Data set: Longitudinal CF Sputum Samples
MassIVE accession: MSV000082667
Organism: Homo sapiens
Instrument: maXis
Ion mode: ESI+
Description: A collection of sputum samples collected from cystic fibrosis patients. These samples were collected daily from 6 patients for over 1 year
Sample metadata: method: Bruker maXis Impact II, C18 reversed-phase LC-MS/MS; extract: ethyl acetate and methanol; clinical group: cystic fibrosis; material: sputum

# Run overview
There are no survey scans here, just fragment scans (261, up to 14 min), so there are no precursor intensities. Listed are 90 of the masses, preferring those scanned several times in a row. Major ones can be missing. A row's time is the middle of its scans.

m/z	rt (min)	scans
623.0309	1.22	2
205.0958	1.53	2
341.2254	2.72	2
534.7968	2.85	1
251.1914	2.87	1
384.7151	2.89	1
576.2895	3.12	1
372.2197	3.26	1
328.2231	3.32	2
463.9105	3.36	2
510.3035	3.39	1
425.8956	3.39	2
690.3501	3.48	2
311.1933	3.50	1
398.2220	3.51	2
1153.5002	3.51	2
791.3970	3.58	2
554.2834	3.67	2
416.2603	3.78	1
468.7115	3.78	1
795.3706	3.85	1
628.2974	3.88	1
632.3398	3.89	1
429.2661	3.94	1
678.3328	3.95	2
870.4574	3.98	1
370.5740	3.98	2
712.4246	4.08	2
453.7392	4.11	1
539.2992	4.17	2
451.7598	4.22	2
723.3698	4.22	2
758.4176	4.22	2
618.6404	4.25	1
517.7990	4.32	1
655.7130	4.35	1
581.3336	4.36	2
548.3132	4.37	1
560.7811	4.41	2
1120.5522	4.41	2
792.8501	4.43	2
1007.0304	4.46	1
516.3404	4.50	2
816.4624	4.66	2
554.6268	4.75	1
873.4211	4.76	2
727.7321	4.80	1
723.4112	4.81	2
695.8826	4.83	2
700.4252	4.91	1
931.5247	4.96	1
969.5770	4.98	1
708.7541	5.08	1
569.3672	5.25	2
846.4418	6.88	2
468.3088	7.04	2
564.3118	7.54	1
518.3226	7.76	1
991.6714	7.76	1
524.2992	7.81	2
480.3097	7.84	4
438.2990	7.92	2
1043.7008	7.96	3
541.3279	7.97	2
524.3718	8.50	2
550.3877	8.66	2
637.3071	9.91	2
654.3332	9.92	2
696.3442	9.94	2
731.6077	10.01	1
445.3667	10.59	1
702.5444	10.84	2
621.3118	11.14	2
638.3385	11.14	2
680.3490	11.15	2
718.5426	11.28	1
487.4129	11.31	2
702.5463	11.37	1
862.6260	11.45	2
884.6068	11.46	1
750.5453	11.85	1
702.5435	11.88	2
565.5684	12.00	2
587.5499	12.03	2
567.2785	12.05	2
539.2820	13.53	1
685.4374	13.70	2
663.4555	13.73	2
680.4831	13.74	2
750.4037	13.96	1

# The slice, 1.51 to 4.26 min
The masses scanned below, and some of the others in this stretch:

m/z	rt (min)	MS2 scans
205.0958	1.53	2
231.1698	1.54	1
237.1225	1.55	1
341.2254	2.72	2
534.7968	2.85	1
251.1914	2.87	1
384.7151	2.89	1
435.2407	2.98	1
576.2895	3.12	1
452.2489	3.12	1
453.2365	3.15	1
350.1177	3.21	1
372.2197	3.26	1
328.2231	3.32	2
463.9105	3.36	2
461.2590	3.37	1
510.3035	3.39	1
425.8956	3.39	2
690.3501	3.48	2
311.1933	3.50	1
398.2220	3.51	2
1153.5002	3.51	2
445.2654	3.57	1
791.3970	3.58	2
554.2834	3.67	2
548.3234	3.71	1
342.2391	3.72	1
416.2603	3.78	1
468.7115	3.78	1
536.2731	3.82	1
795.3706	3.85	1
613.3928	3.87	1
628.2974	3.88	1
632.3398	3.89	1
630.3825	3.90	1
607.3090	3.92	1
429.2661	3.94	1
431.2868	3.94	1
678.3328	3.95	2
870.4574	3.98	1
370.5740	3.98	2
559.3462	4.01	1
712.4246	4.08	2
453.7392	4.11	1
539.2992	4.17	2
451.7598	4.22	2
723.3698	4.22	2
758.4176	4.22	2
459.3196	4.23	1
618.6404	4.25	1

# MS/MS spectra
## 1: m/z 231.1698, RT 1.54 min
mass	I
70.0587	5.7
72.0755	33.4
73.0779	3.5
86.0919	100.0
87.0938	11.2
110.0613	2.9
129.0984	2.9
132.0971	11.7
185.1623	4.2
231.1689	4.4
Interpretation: Ion C11H23N2O3+, likely [M+H]+ of C11H22N2O3; structure open. Much of the strong signal is not assigned to this ion.

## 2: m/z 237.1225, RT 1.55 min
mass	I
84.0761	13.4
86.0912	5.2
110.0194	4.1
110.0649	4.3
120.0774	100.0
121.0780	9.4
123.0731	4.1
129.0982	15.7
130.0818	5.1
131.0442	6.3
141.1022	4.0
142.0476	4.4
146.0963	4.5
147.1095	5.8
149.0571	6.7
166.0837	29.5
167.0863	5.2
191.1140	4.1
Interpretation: [M+H]+ of C12H16N2O3; a weak lead is Ala-phe, CC(N)C(=O)NC(Cc1ccccc1)C(=O)O or something close to it. (p = 0.55). Class: Carboxylic acids and derivatives.
Peaks:
- 146.0963 C10H12N+ (C2H5NO3 lost)
- 141.1022 C7H13N2O+ (C5H4O2 lost)
- 131.0442 C4H7N2O3+
Ranked candidates for C12H16N2O3 [M+H]+:
- Ala-phe, CC(N)C(=O)NC(Cc1ccccc1)C(=O)O: 27%
- beta-Ala-Phe, NCCC(=O)NC(Cc1ccccc1)C(=O)O: 4%
- not listed: 69%

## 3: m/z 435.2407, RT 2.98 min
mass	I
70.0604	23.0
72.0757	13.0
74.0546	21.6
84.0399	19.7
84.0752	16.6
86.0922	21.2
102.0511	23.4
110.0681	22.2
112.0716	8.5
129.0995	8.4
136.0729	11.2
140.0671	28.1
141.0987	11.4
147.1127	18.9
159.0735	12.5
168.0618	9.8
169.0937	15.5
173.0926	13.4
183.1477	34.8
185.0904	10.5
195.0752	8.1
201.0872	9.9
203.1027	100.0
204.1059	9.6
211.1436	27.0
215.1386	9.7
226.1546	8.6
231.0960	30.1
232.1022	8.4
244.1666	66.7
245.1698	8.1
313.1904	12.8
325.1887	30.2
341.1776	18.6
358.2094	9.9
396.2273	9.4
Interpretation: Likely magnesium adduct ion: MgC15H38N3O8Na+. (p = 0.59)

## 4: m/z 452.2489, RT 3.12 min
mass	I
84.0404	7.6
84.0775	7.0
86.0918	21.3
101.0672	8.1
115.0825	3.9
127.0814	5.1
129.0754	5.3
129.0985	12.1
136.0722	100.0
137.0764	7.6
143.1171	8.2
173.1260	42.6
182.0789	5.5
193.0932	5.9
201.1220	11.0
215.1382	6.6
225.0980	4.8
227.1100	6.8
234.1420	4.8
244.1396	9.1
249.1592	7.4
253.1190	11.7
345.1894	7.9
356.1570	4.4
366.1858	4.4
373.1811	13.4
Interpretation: Best ion formula, uncertain: C21H34N5O6+. (p = 0.52).
Peaks:
- 345.1894 C18H25N4O3+
- 253.1190 C12H17N2O4+
- 249.1592 C14H21N2O2+
- 244.1396 C9H18N5O3+
- 225.0980 C9H13N4O3+
- 215.1382 C10H19N2O3+
- 201.1220 C9H17N2O3+
- 193.0932 C5H13N4O4+
- 143.1171 C7H15N2O+
- 136.0722 C3H10N3O3+
- 129.0754 C4H9N4O+

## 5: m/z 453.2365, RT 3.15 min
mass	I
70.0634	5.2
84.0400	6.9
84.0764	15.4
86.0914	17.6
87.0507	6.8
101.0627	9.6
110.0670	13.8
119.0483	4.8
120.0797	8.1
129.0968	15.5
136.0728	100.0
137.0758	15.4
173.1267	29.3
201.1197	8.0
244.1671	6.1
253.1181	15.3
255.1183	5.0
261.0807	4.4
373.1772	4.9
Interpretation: [M+H]+ of C21H32N4O7; a weak lead is CC(C)CC(NC(=O)C(N)CO)C(=O)NC(Cc1ccc(O)cc1)C(=O)NC(C)C(=O)O or something close to it. (p = 0.53). Class: Polypeptides.
Peaks:
- 373.1772 C20H25N2O5+
- 261.0807 C8H13N4O6+
- 255.1183 C8H19N2O7+
- 253.1181 C12H17N2O4+
- 173.1267 C8H17N2O2+
- 120.0797 C8H10N+
- 119.0483 C8H7O+
Ranked candidates for C21H32N4O7 [M+H]+:
- CC(C)CC(NC(=O)C(N)CO)C(=O)NC(Cc1ccc(O)cc1)C(=O)NC(C)C(=O)O: 21%
- CCC(C)C(NC(=O)C(N)CO)C(=O)NC(Cc1ccc(O)cc1)C(=O)NC(C)C(=O)O (in silico): 5%
- not listed: 74%

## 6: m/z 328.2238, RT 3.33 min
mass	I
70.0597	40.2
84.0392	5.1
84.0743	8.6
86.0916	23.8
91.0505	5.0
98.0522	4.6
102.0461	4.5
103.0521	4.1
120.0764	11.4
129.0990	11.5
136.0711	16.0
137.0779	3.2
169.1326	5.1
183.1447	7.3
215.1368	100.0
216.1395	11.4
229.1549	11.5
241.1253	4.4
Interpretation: [M+H]+ of C16H29N3O4; a weak lead is Ile-Pro-Val, CCC(C)C(N)C(=O)N1CCCC1C(=O)NC(C(=O)O)C(C)C or something close to it. (p = 0.52).
Peaks:
- 229.1549 C11H21N2O3+ (C5H9NO lost)
- 215.1368 C10H19N2O3+
- 169.1326 C9H17N2O+
- 136.0711 C3H10N3O3+
- 120.0764 C3H10N3O2+
- 91.0505 C2H7N2O2+
Ranked candidates for C16H29N3O4 [M+H]+:
- Ile-Pro-Val, CCC(C)C(N)C(=O)N1CCCC1C(=O)NC(C(=O)O)C(C)C: 27%
- Leu-Pro-Val, CC(C)CC(N)C(=O)N1CCCC1C(=O)NC(C(=O)O)C(C)C: 13%
- not listed: 60%

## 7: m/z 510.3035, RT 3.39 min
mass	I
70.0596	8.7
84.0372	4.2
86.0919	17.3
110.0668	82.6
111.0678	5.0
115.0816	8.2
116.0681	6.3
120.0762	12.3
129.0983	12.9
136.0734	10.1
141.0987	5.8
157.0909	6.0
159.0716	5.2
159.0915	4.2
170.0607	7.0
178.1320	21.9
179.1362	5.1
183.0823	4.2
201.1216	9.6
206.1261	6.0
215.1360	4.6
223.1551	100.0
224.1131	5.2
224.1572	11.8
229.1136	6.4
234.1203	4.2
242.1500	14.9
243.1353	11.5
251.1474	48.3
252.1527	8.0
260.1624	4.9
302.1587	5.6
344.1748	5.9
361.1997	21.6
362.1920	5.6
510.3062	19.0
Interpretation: Ion C23H40N7O6+, likely [M+H]+ of C23H39N7O6; structure open. (p = 0.86).
Peaks:
- 510.3062 precursor
- 242.1500 C11H20N3O3+
- 229.1136 C5H17N4O6+
- 178.1320 C10H16N3+
- 170.0607 C11H8NO+
- 159.0915 C10H11N2+
- 120.0762 C3H10N3O2+

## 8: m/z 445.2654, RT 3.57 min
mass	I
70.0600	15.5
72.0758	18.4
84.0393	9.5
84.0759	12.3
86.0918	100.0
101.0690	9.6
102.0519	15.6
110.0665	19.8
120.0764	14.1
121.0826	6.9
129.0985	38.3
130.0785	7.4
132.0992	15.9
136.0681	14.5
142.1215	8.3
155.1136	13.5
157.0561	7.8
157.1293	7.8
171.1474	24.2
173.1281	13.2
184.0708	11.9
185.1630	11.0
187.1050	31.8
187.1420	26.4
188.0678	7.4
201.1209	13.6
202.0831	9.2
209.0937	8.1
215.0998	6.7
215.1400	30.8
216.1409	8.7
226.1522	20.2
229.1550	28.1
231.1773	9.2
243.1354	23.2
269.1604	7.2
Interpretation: Ion formula C20H37N4O7+; adduct and structure open. A better scan would help confirm this.

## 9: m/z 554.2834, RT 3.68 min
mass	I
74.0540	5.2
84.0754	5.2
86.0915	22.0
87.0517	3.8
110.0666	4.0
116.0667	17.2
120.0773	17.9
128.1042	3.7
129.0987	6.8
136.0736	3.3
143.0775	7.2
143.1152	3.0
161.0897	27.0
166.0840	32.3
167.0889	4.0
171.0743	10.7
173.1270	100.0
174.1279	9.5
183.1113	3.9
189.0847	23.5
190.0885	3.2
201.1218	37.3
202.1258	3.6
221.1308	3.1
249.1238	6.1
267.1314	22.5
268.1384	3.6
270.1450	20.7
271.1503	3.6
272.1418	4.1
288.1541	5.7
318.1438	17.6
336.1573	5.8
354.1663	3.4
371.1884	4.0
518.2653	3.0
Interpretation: Ion C25H40N5O9+, likely [M+H]+ of C25H39N5O9; structure open. (p = 0.88).
Peaks:
- 336.1573 C16H22N3O5+
- 318.1438 C16H20N3O4+
- 288.1541 C12H22N3O5+
- 272.1418 C20H18N+
- 270.1450 C12H20N3O4+
- 249.1238 C13H17N2O3+
- 201.1218 C9H17N2O3+
- 173.1270 C8H17N2O2+
- 120.0773 C3H10N3O2+
Ranked candidates for C25H39N5O9 [M+H]+:
- CC(C)CC(NC(=O)C(N)CO)C(=O)NC(CO)C(=O)NC(C(=O)NC(Cc1ccccc1)C(=O)O)C(C)O (in silico): 7%
- CCC(C)C(NC(=O)C(N)CO)C(=O)NC(CO)C(=O)NC(C(=O)NC(Cc1ccccc1)C(=O)O)C(C)O (in silico): 4%
- not listed: 89%

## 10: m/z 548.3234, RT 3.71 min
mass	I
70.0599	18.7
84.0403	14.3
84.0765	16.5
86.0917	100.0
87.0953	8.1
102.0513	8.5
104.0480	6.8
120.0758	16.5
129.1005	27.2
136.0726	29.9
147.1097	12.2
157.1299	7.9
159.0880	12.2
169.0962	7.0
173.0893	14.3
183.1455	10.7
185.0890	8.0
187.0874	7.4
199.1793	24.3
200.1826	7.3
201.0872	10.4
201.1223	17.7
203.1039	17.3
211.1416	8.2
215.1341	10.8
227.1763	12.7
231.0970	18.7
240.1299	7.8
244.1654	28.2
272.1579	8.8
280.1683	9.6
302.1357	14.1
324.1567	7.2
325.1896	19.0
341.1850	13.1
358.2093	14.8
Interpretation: Best ion formula, uncertain: C27H50NO8S+. The call may need more than this one scan. Much of the strong signal is not assigned to this ion.

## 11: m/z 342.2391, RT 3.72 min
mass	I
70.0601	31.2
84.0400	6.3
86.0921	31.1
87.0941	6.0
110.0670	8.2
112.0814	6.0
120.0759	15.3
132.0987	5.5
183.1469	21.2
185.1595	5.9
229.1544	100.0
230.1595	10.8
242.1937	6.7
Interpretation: [M+H]+ of C17H31N3O4; probably diprotin A, CCC(C)C(N)C(=O)N1CCCC1C(=O)NC(C(=O)O)C(C)CC or a near isomer. (p = 0.88). Class: Carboxylic acids and derivatives.
Peaks:
- 229.1544 C11H21N2O3+
- 120.0759 C3H10N3O2+
Ranked candidates for C17H31N3O4 [M+H]+:
- diprotin A, CCC(C)C(N)C(=O)N1CCCC1C(=O)NC(C(=O)O)C(C)CC: 20%
- Leu-Pro-Ile, CCC(C)C(NC(=O)C1CCCN1C(=O)C(N)CC(C)C)C(=O)O: 5%
- Ile-Pro-Leu, CCC(C)C(N)C(=O)N1CCCC1C(=O)NC(CC(C)C)C(=O)O: 5%
- not listed: 70%

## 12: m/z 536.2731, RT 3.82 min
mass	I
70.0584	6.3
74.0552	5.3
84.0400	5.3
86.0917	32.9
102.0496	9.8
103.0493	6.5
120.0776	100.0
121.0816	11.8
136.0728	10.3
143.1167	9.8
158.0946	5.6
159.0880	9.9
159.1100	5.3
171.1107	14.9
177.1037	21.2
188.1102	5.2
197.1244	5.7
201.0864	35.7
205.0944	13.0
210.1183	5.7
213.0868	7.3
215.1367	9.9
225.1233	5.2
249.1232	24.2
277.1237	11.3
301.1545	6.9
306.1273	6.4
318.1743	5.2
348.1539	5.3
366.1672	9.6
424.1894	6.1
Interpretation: Ion C25H38N5O8+, likely [M+H]+ of C25H37N5O8; structure open. (p = 0.76).
Peaks:
- 424.1894 C23H26N3O5+
- 348.1539 C17H22N3O5+
- 318.1743 C12H24N5O5+
- 306.1273 C11H20N3O7+
- 301.1545 C17H21N2O3+
- 277.1237 C19H17O2+
- 249.1232 C13H17N2O3+
- 225.1233 C11H17N2O3+
- 213.0868 C9H13N2O4+
- 210.1183 C5H16N5O4+
- 201.0864 C8H13N2O4+
- 197.1244 C5H17N4O4+
- 159.0880 C5H11N4O2+
- 158.0946 C11H12N+
- 143.1167 C7H15N2O+
- 103.0493 C3H7N2O2+

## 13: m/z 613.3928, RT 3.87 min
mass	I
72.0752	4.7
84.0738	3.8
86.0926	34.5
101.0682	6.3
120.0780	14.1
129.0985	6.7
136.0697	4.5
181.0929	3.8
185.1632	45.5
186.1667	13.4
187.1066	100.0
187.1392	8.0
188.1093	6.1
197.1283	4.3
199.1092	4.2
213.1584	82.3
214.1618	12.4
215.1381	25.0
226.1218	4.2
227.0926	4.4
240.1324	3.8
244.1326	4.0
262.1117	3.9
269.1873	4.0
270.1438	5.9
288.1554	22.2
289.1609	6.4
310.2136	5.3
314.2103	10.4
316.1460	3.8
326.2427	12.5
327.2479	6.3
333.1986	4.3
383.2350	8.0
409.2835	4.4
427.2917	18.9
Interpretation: Ion C29H53N6O8+, likely [M+H]+ of C29H52N6O8; structure open. (p = 0.87).
Peaks:
- 383.2350 C16H35N2O8+
- 333.1986 C15H29N2O6+
- 326.2427 C17H32N3O3+
- 314.2103 C20H28NO2+
- 288.1554 C12H22N3O5+
- 270.1438 C12H20N3O4+
- 226.1218 C15H16NO+
- 215.1381 C10H19N2O3+
- 213.1584 C11H21N2O2+
- 197.1283 C10H17N2O2+
- 187.1066 C8H15N2O3+

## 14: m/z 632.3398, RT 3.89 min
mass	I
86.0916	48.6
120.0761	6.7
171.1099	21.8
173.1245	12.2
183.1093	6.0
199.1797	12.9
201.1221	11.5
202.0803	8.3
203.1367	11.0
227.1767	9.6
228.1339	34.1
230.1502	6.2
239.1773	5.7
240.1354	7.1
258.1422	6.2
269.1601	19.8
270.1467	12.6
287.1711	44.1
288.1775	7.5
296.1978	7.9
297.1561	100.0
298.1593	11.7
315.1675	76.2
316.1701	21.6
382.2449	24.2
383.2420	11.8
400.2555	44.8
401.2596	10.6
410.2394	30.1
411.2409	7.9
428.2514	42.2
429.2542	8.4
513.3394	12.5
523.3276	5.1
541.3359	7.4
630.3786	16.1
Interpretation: Best ion formula, uncertain: C30H46N7O8+. A better scan would help confirm this. (p = 0.70).
Peaks:
- 287.1711 C12H23N4O4+
- 239.1773 C18H23+
- 230.1502 C10H20N3O3+
- 228.1339 C10H18N3O3+
- 227.1767 C12H23N2O2+
- 201.1221 C9H17N2O3+
- 199.1797 C11H23N2O+
- 183.1093 C4H15N4O4+
- 120.0761 C3H10N3O2+

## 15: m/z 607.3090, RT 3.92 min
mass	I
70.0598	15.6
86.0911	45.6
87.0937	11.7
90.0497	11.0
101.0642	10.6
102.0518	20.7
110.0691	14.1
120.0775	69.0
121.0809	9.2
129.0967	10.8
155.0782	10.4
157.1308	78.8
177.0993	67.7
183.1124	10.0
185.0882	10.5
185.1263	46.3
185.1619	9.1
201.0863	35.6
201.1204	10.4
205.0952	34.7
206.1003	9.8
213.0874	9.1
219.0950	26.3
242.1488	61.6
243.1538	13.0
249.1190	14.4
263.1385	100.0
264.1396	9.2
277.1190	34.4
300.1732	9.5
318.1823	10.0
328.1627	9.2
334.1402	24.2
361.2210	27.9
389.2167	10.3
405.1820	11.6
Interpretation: Ion C28H43N6O9+, likely [M+H]+ of C28H42N6O9; structure open. (p = 0.79).
Peaks:
- 405.1820 C17H29N2O9+
- 334.1402 C16H20N3O5+
- 263.1385 C14H19N2O3+
- 249.1190 C8H17N4O5+
- 242.1488 C11H20N3O3+
- 183.1124 C9H15N2O2+
Ranked candidates for C28H42N6O9 [M+H]+:
- CC(C)CC(NC(=O)C(C)N)C(=O)NCC(=O)NC(Cc1ccccc1)C(=O)NC(CCC(=O)O)C(=O)NC(C)C(=O)O (in silico): 11%
- not listed: 89%

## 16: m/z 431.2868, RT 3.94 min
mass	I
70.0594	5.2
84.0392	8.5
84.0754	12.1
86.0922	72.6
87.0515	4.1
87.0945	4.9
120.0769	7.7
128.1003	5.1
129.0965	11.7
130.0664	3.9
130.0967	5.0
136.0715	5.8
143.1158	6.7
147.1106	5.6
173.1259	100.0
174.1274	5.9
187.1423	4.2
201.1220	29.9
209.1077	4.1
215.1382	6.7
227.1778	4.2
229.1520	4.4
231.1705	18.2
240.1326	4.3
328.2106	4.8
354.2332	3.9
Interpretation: Ion C20H39N4O6+, likely [M+H]+ of C20H38N4O6; structure open.

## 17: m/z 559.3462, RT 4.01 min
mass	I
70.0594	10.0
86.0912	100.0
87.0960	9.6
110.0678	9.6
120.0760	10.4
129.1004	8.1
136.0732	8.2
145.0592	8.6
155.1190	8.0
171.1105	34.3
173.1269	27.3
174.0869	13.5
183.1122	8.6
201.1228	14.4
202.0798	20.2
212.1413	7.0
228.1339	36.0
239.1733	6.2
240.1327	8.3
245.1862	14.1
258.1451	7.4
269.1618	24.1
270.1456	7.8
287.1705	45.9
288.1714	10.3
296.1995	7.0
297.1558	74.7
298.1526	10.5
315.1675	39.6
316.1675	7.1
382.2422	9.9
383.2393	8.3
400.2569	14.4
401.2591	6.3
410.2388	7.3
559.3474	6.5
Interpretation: Ion C25H47N6O8+, likely [M+H]+ of C25H46N6O8; structure open. (p = 0.91).
Peaks:
- 559.3474 precursor
- 410.2388 C19H32N5O5+
- 315.1675 C13H23N4O5+
- 296.1995 C20H26NO+
- 287.1705 C12H23N4O4+
- 258.1451 C11H20N3O4+
- 245.1862 C12H25N2O3+
- 240.1327 C11H18N3O3+
- 228.1339 C10H18N3O3+
- 212.1413 C15H18N+
- 201.1228 C9H17N2O3+
- 183.1122 C9H15N2O2+
- 174.0869 C6H12N3O3+
- 120.0760 C3H10N3O2+

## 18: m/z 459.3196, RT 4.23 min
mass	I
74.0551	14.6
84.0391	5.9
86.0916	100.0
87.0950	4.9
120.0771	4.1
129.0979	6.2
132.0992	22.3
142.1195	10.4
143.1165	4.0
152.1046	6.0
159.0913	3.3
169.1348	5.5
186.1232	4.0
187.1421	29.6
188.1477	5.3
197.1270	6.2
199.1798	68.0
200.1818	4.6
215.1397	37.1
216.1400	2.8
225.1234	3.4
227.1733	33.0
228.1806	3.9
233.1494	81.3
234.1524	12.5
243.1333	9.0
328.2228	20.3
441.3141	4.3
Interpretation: Ion C22H43N4O6+, likely [M+H]+ of C22H42N4O6; structure open. (p = 0.98).
Peaks:
- 328.2228 C16H30N3O4+
- 243.1333 C11H19N2O4+
- 233.1494 C10H21N2O4+
- 227.1733 C12H23N2O2+
- 215.1397 C10H19N2O3+
- 199.1798 C11H23N2O+
- 197.1270 C10H17N2O2+
- 187.1421 C9H19N2O2+
- 186.1232 C8H16N3O2+
- 120.0771 C3H10N3O2+

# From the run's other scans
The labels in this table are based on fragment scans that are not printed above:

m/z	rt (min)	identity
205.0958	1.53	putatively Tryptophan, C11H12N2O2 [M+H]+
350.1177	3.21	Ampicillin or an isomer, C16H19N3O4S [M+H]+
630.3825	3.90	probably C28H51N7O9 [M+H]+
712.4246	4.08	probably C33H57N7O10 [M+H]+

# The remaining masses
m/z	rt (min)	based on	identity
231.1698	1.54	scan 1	probably C11H22N2O3 [M+H]+ (the spectrum may be mixed)
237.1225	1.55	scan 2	tentatively Ala-phe or an isomer, C12H16N2O3 [M+H]+
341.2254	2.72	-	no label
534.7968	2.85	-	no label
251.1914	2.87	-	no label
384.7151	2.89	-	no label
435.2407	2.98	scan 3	probably a magnesium adduct ion
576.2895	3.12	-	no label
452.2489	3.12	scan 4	tentatively C21H34N5O6+
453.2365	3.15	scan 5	tentatively CC(C)CC(NC(=O)C(N)CO)C(=O)NC(Cc1ccc(O)cc1)C(=O)NC(C)C(=O)O or an isomer, C21H32N4O7 [M+H]+
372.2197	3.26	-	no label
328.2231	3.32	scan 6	tentatively Ile-Pro-Val or an isomer, C16H29N3O4 [M+H]+
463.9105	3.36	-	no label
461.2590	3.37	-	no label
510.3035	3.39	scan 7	probably C23H39N7O6 [M+H]+
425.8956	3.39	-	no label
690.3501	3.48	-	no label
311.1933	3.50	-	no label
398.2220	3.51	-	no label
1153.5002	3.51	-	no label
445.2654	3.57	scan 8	probably C20H37N4O7+
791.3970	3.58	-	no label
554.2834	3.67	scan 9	probably C25H39N5O9 [M+H]+
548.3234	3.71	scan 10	tentatively C27H50NO8S+ (the spectrum may be mixed)
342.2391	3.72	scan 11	likely diprotin A or an isomer, C17H31N3O4 [M+H]+
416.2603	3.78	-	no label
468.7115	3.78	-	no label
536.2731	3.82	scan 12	probably C25H37N5O8 [M+H]+
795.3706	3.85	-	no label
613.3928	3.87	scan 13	probably C29H52N6O8 [M+H]+
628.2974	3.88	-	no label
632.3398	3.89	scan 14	tentatively C30H46N7O8+
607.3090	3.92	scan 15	probably C28H42N6O9 [M+H]+
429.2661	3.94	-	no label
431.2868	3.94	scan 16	probably C20H38N4O6 [M+H]+
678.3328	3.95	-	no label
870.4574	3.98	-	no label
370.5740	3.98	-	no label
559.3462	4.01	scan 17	probably C25H46N6O8 [M+H]+
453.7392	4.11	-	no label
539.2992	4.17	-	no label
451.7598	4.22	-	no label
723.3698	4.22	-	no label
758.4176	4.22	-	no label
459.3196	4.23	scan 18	probably C22H42N4O6 [M+H]+
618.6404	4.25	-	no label